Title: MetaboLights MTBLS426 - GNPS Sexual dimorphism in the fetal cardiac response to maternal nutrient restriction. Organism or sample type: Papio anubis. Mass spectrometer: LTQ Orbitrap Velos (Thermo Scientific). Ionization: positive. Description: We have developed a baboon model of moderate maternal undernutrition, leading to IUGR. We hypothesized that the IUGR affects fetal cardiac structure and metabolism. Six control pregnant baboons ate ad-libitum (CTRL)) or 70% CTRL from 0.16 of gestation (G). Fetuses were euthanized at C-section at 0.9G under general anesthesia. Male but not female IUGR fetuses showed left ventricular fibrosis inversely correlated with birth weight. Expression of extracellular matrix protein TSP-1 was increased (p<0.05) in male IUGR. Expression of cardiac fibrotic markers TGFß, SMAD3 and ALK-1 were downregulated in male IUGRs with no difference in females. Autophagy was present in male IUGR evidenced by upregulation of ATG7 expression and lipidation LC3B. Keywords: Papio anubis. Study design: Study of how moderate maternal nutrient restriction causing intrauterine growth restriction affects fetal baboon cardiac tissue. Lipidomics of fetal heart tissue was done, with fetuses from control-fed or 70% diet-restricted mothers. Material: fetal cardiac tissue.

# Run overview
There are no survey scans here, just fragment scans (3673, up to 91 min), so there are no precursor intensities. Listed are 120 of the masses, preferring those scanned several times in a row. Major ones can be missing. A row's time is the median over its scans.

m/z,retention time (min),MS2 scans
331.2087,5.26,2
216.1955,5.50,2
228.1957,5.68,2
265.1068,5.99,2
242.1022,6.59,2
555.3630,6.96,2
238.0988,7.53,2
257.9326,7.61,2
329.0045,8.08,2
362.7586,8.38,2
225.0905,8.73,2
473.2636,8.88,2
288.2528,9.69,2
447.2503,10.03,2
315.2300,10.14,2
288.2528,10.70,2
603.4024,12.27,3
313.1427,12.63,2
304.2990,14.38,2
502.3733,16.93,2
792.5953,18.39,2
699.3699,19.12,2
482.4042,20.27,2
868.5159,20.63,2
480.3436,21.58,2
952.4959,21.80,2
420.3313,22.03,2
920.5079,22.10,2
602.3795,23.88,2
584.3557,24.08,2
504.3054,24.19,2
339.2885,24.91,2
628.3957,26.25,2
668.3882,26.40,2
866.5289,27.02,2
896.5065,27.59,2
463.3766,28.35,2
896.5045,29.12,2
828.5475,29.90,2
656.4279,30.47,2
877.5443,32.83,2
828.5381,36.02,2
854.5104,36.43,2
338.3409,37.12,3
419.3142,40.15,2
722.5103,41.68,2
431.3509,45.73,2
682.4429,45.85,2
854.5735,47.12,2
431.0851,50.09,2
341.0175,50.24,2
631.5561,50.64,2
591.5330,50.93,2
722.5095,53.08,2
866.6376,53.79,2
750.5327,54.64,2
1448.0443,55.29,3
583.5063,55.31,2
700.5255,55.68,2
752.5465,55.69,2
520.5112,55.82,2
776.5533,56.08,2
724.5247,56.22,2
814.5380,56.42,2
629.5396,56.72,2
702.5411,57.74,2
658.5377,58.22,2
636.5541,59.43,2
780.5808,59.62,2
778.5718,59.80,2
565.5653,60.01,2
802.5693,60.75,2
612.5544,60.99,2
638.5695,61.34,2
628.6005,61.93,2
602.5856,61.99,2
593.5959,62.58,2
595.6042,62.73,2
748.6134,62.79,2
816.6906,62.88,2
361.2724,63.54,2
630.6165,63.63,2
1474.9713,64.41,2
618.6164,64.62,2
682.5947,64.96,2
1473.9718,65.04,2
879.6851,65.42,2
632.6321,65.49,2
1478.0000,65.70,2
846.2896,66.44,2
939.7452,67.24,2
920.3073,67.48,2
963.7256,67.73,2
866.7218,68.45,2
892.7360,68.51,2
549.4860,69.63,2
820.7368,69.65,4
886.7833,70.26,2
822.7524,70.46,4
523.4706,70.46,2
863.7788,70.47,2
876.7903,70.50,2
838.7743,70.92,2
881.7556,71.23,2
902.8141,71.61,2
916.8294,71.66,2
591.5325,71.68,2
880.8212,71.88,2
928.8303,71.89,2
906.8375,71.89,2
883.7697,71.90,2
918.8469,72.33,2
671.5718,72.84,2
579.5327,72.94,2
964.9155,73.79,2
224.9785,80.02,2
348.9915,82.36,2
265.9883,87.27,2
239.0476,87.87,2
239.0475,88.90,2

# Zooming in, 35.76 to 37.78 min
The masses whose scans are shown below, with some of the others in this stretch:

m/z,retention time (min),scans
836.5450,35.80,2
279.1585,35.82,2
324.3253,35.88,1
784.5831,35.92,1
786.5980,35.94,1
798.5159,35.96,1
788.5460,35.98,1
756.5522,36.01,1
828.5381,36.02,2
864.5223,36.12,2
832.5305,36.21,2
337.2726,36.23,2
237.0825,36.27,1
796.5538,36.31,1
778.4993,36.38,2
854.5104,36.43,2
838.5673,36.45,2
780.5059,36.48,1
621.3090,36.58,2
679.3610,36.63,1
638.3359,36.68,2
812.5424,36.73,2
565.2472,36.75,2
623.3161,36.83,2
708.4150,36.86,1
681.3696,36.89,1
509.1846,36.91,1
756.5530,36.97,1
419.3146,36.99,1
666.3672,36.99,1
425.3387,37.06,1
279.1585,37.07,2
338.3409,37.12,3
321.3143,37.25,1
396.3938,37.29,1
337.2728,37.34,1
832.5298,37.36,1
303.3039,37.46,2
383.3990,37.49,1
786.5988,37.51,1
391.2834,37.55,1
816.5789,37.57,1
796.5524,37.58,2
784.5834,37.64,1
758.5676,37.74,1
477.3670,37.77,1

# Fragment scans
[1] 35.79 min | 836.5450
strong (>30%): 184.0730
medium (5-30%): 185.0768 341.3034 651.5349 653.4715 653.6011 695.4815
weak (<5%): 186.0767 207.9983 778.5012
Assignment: Tentatively CCCc1oc(CCCCCCCCC(=O)OCC(COP(=O)([O-])OCC[N+](C)(C)C)OC(=O)CCCC=CCC=CCC=CCC=CCCCCCO)c(C)c1C or a related isomer (C46H78NO10P, [M+H]+). Likely class: Glycerophospholipids.
Peaks: 778.5012 = C43H73NO9P+ (loss of C3H6O); 341.3034 = C21H41O3+; 184.0730 = C5H15NO4P+

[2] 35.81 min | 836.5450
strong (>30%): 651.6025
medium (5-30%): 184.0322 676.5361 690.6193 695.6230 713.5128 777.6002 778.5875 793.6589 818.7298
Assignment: The ion is C46H79NO10P+. This scan alone may not settle the call.

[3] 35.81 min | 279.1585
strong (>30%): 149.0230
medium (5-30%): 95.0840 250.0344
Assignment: Ion C16H23O4+, likely [M+H]+ of C16H22O4; structure open. Likely class: Benzene and substituted derivatives.
Candidates for C16H22O4 [M+H]+, with the chance of each: Diisobutyl phthalate, CC(C)COC(=O)c1ccccc1C(=O)OCC(C)C 0.27; Octyl hydrogen phthalate, CCCCCCCCOC(=O)c1ccccc1C(=O)O 0.07; Dibutyl phthalate, CCCCOC(=O)c1ccccc1C(=O)OCCCC 0.06; not listed 0.60
Peaks: 149.0230 = C8H5O3+ (loss of C8H18O)

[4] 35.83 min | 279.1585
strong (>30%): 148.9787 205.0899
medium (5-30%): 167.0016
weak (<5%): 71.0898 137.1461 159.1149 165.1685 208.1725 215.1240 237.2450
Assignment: The ion is C16H23O4+. This scan alone may not settle the call. Much of the strong signal is not assigned to this ion.

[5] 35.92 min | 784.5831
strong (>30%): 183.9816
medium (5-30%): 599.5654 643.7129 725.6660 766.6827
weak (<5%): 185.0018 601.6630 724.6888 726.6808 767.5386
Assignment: Ion formula probably C44H83NO8P+. Much of the strong signal is not assigned to this ion.

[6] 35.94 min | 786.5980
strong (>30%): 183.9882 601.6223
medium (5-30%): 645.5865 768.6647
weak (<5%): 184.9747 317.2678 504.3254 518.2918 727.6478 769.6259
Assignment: Ion formula probably C44H85NO8P+.

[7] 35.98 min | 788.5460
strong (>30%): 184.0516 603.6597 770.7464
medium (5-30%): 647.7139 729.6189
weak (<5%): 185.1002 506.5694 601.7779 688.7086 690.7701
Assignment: Ion formula probably C42H79NO10P+. Another ion of the same compound would help confirm this. Much of the strong signal is not assigned to this ion.

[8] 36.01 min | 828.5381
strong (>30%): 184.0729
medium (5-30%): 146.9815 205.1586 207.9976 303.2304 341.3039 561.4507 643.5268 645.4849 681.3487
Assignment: [M+H]+ of PS 38:4;O, C44H78NO11P.
Peaks: 643.5268 = C41H71O5+ (loss of C3H8NO6P); 561.4507 = C35H61O5+; 341.3039 = C21H41O3+; 303.2304 = C20H31O2+; 205.1586 = C14H21O+; 184.0729 = C5H15NO4P+

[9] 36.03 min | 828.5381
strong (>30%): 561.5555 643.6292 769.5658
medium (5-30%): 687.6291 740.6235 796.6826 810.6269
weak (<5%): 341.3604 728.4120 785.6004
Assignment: The ion is C44H79NO11P+. This scan alone may not settle the call. Much of the strong signal is not assigned to this ion.

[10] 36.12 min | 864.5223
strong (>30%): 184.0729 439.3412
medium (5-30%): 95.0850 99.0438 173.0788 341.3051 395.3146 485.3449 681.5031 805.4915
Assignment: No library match. No formula scored well. Fragments with one fitting formula: 95.0850 C7H11+.

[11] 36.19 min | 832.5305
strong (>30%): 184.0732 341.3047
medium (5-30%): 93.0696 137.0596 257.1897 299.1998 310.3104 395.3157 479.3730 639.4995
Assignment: Tentatively CCCCCCCCCCCCCCCCCC(=O)OCC(COP(=O)(O)OCCN)OC(=O)CCCC=CCC1C2CC(OO2)C1C=CC(CCCCC)OO or a related isomer (C43H78NO12P, [M+H]+).
Candidates for C43H78NO12P [M+H]+, with the chance of each: CCCCCCCCCCCCCCCCCC(=O)OCC(COP(=O)(O)OCCN)OC(=O)CCCC=CCC1C2CC(OO2)C1C=CC(CCCCC)OO 0.20; CCC=CCC(O)C=CC1OC(O)CC(O)C1CC=CCCCC(=O)OC(COC(=O)CCCCCCCCCCCCCCCCC)COP(=O)(O)OCCN 0.06; CCCCCCC=CCCCCCCCCCC(=O)OC(COC(=O)CCCC=CCC1C(O)CC(O)OC1C=CC(O)CCCCC)COP(=O)(O)OCCN 0.05; not listed 0.69
Peaks: 639.4995 = C41H67O5+; 479.3730 = C29H51O5+; 395.3157 = C24H43O4+; 341.3047 = C21H41O3+; 310.3104 = C20H40NO+; 299.1998 = C20H27O2+; 257.1897 = C18H25O+; 184.0732 = C5H15NO4P+; 137.0596 = C8H9O2+; 93.0696 = C7H9+

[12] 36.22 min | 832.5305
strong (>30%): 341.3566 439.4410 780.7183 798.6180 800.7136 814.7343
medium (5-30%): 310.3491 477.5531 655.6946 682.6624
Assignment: Ion formula probably C43H79NO12P+. This scan alone may not settle the call. Much of the strong signal is not assigned to this ion.

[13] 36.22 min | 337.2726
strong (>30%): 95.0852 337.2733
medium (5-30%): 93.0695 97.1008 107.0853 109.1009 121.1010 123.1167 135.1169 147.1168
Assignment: The ion is C21H37O3+.
Peaks: 337.2733 = C21H37O3+ precursor; 147.1168 = C11H15+ (loss of C10H22O3); 135.1169 = C10H15+; 123.1167 = C9H15+; 121.1010 = C9H13+; 109.1009 = C8H13+; 107.0853 = C8H11+; 97.1008 = C7H13+; 95.0852 = C7H11+; 93.0695 = C7H9+

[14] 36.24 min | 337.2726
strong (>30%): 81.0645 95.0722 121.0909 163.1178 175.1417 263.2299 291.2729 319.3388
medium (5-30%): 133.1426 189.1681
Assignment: Ion formula probably C21H37O3+. Much of the strong signal is not assigned to this ion.

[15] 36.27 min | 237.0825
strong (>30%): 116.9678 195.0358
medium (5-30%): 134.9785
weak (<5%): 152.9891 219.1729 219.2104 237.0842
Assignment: Reads as inorganic or metal-containing ion.

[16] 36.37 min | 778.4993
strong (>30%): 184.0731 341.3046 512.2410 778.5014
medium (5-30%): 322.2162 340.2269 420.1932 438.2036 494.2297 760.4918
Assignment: Ion formula probably C43H73NO9P+.
Peaks: 778.5014 = C43H73NO9P+ precursor; 760.4918 = C43H71NO8P+ (loss of H2O); 512.2410 = C25H39NO8P+; 494.2297 = C25H37NO7P+; 438.2036 = C22H33NO6P+; 341.3046 = C21H41O3+; 340.2269 = C22H30NO2+; 322.2162 = C22H28NO+; 184.0731 = C5H15NO4P+

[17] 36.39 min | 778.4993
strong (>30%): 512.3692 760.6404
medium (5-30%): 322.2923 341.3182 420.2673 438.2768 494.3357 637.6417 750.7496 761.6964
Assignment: Ion formula probably C43H73NO9P+. This scan alone may not settle the call. Much of the strong signal is not assigned to this ion.

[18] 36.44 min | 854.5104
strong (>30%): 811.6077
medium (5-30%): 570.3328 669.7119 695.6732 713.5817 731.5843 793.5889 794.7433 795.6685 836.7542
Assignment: Ion formula probably C43H78NNaO12P+. Another ion of the same compound would help confirm this. Much of the strong signal is not assigned to this ion.

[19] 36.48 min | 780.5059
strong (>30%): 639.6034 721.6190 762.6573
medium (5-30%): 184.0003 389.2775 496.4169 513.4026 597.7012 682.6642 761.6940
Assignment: Ion formula probably C43H73NO9P+. The selected precursor is its M+2 isotope peak.

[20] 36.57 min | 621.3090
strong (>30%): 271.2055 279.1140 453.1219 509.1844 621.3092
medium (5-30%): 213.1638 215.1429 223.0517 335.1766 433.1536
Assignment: Ion C33H51O7P2+, likely [M+H]+ of C33H50O7P2; structure open. Likely class: Benzene and substituted derivatives.
Peaks: 621.3092 = C33H51O7P2+ precursor; 509.1844 = C25H35O7P2+ (loss of C8H16); 453.1219 = C21H27O7P2+ (loss of C12H24); 433.1536 = C19H31O7P2+ (loss of C14H20); 335.1766 = C19H28O3P+; 279.1140 = C15H20O3P+; 271.2055 = C19H27O+; 223.0517 = C11H12O3P+; 215.1429 = C15H19O+; 213.1638 = C16H21+

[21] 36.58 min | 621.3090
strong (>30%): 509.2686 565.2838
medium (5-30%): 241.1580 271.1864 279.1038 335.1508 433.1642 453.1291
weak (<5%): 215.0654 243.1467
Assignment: Ion C33H51O7P2+, likely [M+H]+ of C33H50O7P2; structure open. Likely class: Benzene and substituted derivatives. This scan alone may not settle the call.
Candidates for C33H50O7P2 [M+H]+, with the chance of each: CC(C)(C)c1ccc(OP2OCC3(CO2)COP(=O)(Oc2ccc(C(C)(C)C)cc2C(C)(C)C)OC3)c(C(C)(C)C)c1 0.29; CC(C)(C)c1ccc(OP2(=O)OCC3(CO2)COP(=O)(c2ccc(C(C)(C)C)cc2C(C)(C)C)OC3)c(C(C)(C)C)c1 (in silico) 0.03; not listed 0.68
Peaks: 565.2838 = C30H47O6P2+ (loss of C3H4O); 241.1580 = C17H21O+

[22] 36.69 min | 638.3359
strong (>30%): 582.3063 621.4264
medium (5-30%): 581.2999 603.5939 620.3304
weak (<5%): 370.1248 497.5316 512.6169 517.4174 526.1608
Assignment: Ion formula probably C33H54NO7P2+. Another ion of the same compound would help confirm this.

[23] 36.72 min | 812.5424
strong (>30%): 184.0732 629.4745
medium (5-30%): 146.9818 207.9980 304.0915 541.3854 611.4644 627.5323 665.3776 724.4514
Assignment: Ion formula probably C44H79NO10P+. This spectrum alone may not be enough to confirm it.
Peaks: 724.4514 = C39H67NO9P+ (loss of C5H12O); 627.5323 = C41H71O4+ (loss of C3H8NO6P); 184.0732 = C5H15NO4P+

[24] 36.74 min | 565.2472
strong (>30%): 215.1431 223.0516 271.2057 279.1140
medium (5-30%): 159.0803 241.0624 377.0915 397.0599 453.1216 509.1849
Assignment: Ion formula probably C29H43O7P2+.
Peaks: 509.1849 = C25H35O7P2+ (loss of C4H8); 453.1216 = C21H27O7P2+ (loss of C8H16); 397.0599 = C17H19O7P2+ (loss of C12H24); 377.0915 = C15H23O7P2+ (loss of C14H20); 279.1140 = C15H20O3P+; 271.2057 = C19H27O+; 241.0624 = C11H14O4P+; 223.0516 = C11H12O3P+; 215.1431 = C15H19O+; 159.0803 = C11H11O+

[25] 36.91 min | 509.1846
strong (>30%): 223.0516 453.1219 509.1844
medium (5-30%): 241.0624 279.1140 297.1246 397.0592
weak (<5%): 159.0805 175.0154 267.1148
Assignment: Reads as metal adduct ion.

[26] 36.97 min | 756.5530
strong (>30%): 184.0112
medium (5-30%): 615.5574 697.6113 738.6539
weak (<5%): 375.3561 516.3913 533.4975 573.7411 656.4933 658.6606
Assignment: Ion formula probably C42H79NO8P+. This scan alone may not settle the call. Much of the strong signal is not assigned to this ion.

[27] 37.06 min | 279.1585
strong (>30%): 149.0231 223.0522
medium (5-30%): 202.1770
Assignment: Ion C16H23O4+, likely [M+H]+ of C16H22O4; structure open.

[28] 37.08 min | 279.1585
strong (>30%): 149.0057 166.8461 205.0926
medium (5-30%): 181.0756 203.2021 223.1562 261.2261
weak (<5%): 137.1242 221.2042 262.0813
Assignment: Ion formula probably C16H23O4+. This scan alone may not settle the call. Much of the strong signal is not assigned to this ion.

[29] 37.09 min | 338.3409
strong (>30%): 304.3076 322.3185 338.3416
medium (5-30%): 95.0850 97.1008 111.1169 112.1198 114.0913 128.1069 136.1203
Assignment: The ion is C22H44NO+.
Peaks: 338.3416 = C22H44NO+ precursor; 128.1069 = C7H14NO+; 114.0913 = C6H12NO+; 111.1169 = C8H15+; 97.1008 = C7H13+; 95.0850 = C7H11+

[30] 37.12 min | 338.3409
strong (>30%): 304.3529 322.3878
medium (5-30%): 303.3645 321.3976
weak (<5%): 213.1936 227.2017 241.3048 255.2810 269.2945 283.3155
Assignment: Ion formula probably C22H44NO+. This scan alone may not settle the call. Much of the strong signal is not assigned to this ion.

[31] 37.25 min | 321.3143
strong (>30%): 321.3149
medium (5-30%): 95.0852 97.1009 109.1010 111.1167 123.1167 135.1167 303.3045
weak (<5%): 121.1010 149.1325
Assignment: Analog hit: Lactobacillic acid | CCCCCCC1CC1CCCCCCCCCC(=O)O | [M+H-H2O]+ | delta +42.0470 | +C3H6. That gives C22H41O+.
Peaks: 321.3149 = C22H41O+ precursor; 303.3045 = C22H39+ (loss of H2O); 149.1325 = C11H17+ (loss of C11H24O); 135.1167 = C10H15+ (loss of C12H26O); 123.1167 = C9H15+ (loss of C13H26O); 121.1010 = C9H13+; 111.1167 = C8H15+; 109.1010 = C8H13+; 97.1009 = C7H13+; 95.0852 = C7H11+

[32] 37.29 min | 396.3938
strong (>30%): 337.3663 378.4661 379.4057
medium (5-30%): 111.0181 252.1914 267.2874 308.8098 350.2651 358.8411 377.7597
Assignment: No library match. No formula scored well. Fragments with one fitting formula: 111.0181 C4H3N2O2+.

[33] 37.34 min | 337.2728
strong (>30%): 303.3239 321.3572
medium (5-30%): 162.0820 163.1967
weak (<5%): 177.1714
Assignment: Ion formula probably C21H37O3+. Much of the strong signal is not assigned to this ion.

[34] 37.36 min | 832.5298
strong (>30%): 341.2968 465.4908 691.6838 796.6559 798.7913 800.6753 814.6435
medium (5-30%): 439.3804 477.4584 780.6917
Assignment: Ion formula probably C43H79NO12P+. This scan alone may not settle the call. Much of the strong signal is not assigned to this ion.

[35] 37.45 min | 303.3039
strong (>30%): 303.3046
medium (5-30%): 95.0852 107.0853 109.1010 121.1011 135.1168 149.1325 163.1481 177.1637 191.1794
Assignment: The ion is C22H39+.
Candidates for C22H38 [M+H]+, with the chance of each: CCC=CCC=CCC=CCC=CCCCCCCCCC (in silico) 0.11; not listed 0.89
Peaks: 303.3046 = C22H39+ precursor; 191.1794 = C14H23+ (loss of C8H16); 177.1637 = C13H21+ (loss of C9H18); 163.1481 = C12H19+ (loss of C10H20); 149.1325 = C11H17+ (loss of C11H22); 135.1168 = C10H15+ (loss of C12H24); 121.1011 = C9H13+ (loss of C13H26); 109.1010 = C8H13+ (loss of C14H26); 107.0853 = C8H11+ (loss of C14H28); 95.0852 = C7H11+

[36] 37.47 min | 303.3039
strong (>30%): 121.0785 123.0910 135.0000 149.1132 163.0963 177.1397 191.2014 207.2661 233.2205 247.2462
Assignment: The ion is C22H39+. This scan alone may not settle the call. Much of the strong signal is not assigned to this ion.

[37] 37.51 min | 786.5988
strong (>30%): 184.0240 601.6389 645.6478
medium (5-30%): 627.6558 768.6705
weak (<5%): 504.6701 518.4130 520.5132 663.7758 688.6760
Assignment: Ion formula probably C44H85NO8P+. Likely class: Glycerophospholipids.
Peaks: 184.0240 = C7H6NO5+

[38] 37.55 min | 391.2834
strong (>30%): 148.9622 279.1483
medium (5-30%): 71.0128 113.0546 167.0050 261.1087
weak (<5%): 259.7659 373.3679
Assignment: Ion formula probably C24H39O4+. This scan alone may not settle the call. Much of the strong signal is not assigned to this ion.

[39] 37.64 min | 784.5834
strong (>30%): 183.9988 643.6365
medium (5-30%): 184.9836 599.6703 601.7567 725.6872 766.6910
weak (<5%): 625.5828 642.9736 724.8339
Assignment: Ion formula probably C44H83NO8P+.

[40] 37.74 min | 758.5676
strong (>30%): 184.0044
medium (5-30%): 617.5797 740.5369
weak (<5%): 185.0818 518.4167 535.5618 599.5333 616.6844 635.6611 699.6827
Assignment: Ion formula probably C42H81NO8P+. This scan alone may not settle the call.

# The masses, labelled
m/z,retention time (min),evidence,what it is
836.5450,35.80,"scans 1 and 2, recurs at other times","tentatively CCCc1oc(CCCCCCCCC(=O)OCC(COP(=O)([O-])OCC[N+](C)(C)C)OC(=O)CCCC=CCC=CCC=CCC=CCCCCCO)c(C)c1C or an isomer, C46H78NO10P [M+H]+ (perhaps background, or a peak's tail)"
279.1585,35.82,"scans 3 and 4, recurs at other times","probably C16H22O4 [M+H]+ (perhaps background, or a peak's tail)"
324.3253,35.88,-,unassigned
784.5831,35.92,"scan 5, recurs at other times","tentatively C44H83NO8P+ (the spectrum may be mixed) (perhaps background, or a peak's tail)"
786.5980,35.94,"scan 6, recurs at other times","tentatively C44H85NO8P+ (perhaps background, or a peak's tail)"
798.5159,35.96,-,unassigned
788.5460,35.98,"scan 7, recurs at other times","tentatively C42H79NO10P+ (the spectrum may be mixed) (perhaps background, or a peak's tail)"
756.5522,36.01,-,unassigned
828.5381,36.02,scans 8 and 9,"PS 38:4;O, C44H78NO11P [M+H]+"
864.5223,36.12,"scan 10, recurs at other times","unassigned (perhaps background, or a peak's tail)"
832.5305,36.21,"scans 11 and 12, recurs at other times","tentatively CCCCCCCCCCCCCCCCCC(=O)OCC(COP(=O)(O)OCCN)OC(=O)CCCC=CCC1C2CC(OO2)C1C=CC(CCCCC)OO or an isomer, C43H78NO12P [M+H]+ (perhaps background, or a peak's tail)"
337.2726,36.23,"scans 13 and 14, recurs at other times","C21H37O3+ (perhaps background, or a peak's tail)"
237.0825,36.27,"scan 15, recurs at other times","probably an inorganic or metal-containing ion (perhaps background, or a peak's tail)"
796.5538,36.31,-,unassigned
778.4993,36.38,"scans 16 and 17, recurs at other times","tentatively C43H73NO9P+ (perhaps background, or a peak's tail)"
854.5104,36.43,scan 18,tentatively C43H78NNaO12P+ (the spectrum may be mixed)
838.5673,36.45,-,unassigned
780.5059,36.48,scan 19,perhaps an isotope peak of C43H73NO9P+
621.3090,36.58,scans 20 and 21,probably C33H50O7P2 [M+H]+
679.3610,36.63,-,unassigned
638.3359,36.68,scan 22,tentatively C33H54NO7P2+
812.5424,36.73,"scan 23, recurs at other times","tentatively C44H79NO10P+ (perhaps background, or a peak's tail)"
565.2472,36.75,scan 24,tentatively C29H43O7P2+
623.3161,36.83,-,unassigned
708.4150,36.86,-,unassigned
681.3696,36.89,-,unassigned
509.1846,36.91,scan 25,probably a metal adduct ion
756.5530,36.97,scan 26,tentatively C42H79NO8P+ (the spectrum may be mixed)
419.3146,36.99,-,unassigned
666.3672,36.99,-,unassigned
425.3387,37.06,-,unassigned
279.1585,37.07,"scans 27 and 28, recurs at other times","probably C16H22O4 [M+H]+ (perhaps background, or a peak's tail)"
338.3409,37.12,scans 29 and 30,C22H44NO+
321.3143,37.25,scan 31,C22H41O+
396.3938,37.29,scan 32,unassigned
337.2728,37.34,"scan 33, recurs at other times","tentatively C21H37O3+ (the spectrum may be mixed) (perhaps background, or a peak's tail)"
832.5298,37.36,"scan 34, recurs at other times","tentatively C43H79NO12P+ (the spectrum may be mixed) (perhaps background, or a peak's tail)"
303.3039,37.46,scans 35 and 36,C22H39+
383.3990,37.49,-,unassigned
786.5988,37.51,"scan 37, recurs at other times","tentatively C44H85NO8P+ (perhaps background, or a peak's tail)"
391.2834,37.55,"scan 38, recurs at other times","tentatively C24H39O4+ (the spectrum may be mixed) (perhaps background, or a peak's tail)"
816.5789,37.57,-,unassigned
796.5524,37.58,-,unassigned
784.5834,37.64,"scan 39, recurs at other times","tentatively C44H83NO8P+ (perhaps background, or a peak's tail)"
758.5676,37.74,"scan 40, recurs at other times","tentatively C42H81NO8P+ (perhaps background, or a peak's tail)"
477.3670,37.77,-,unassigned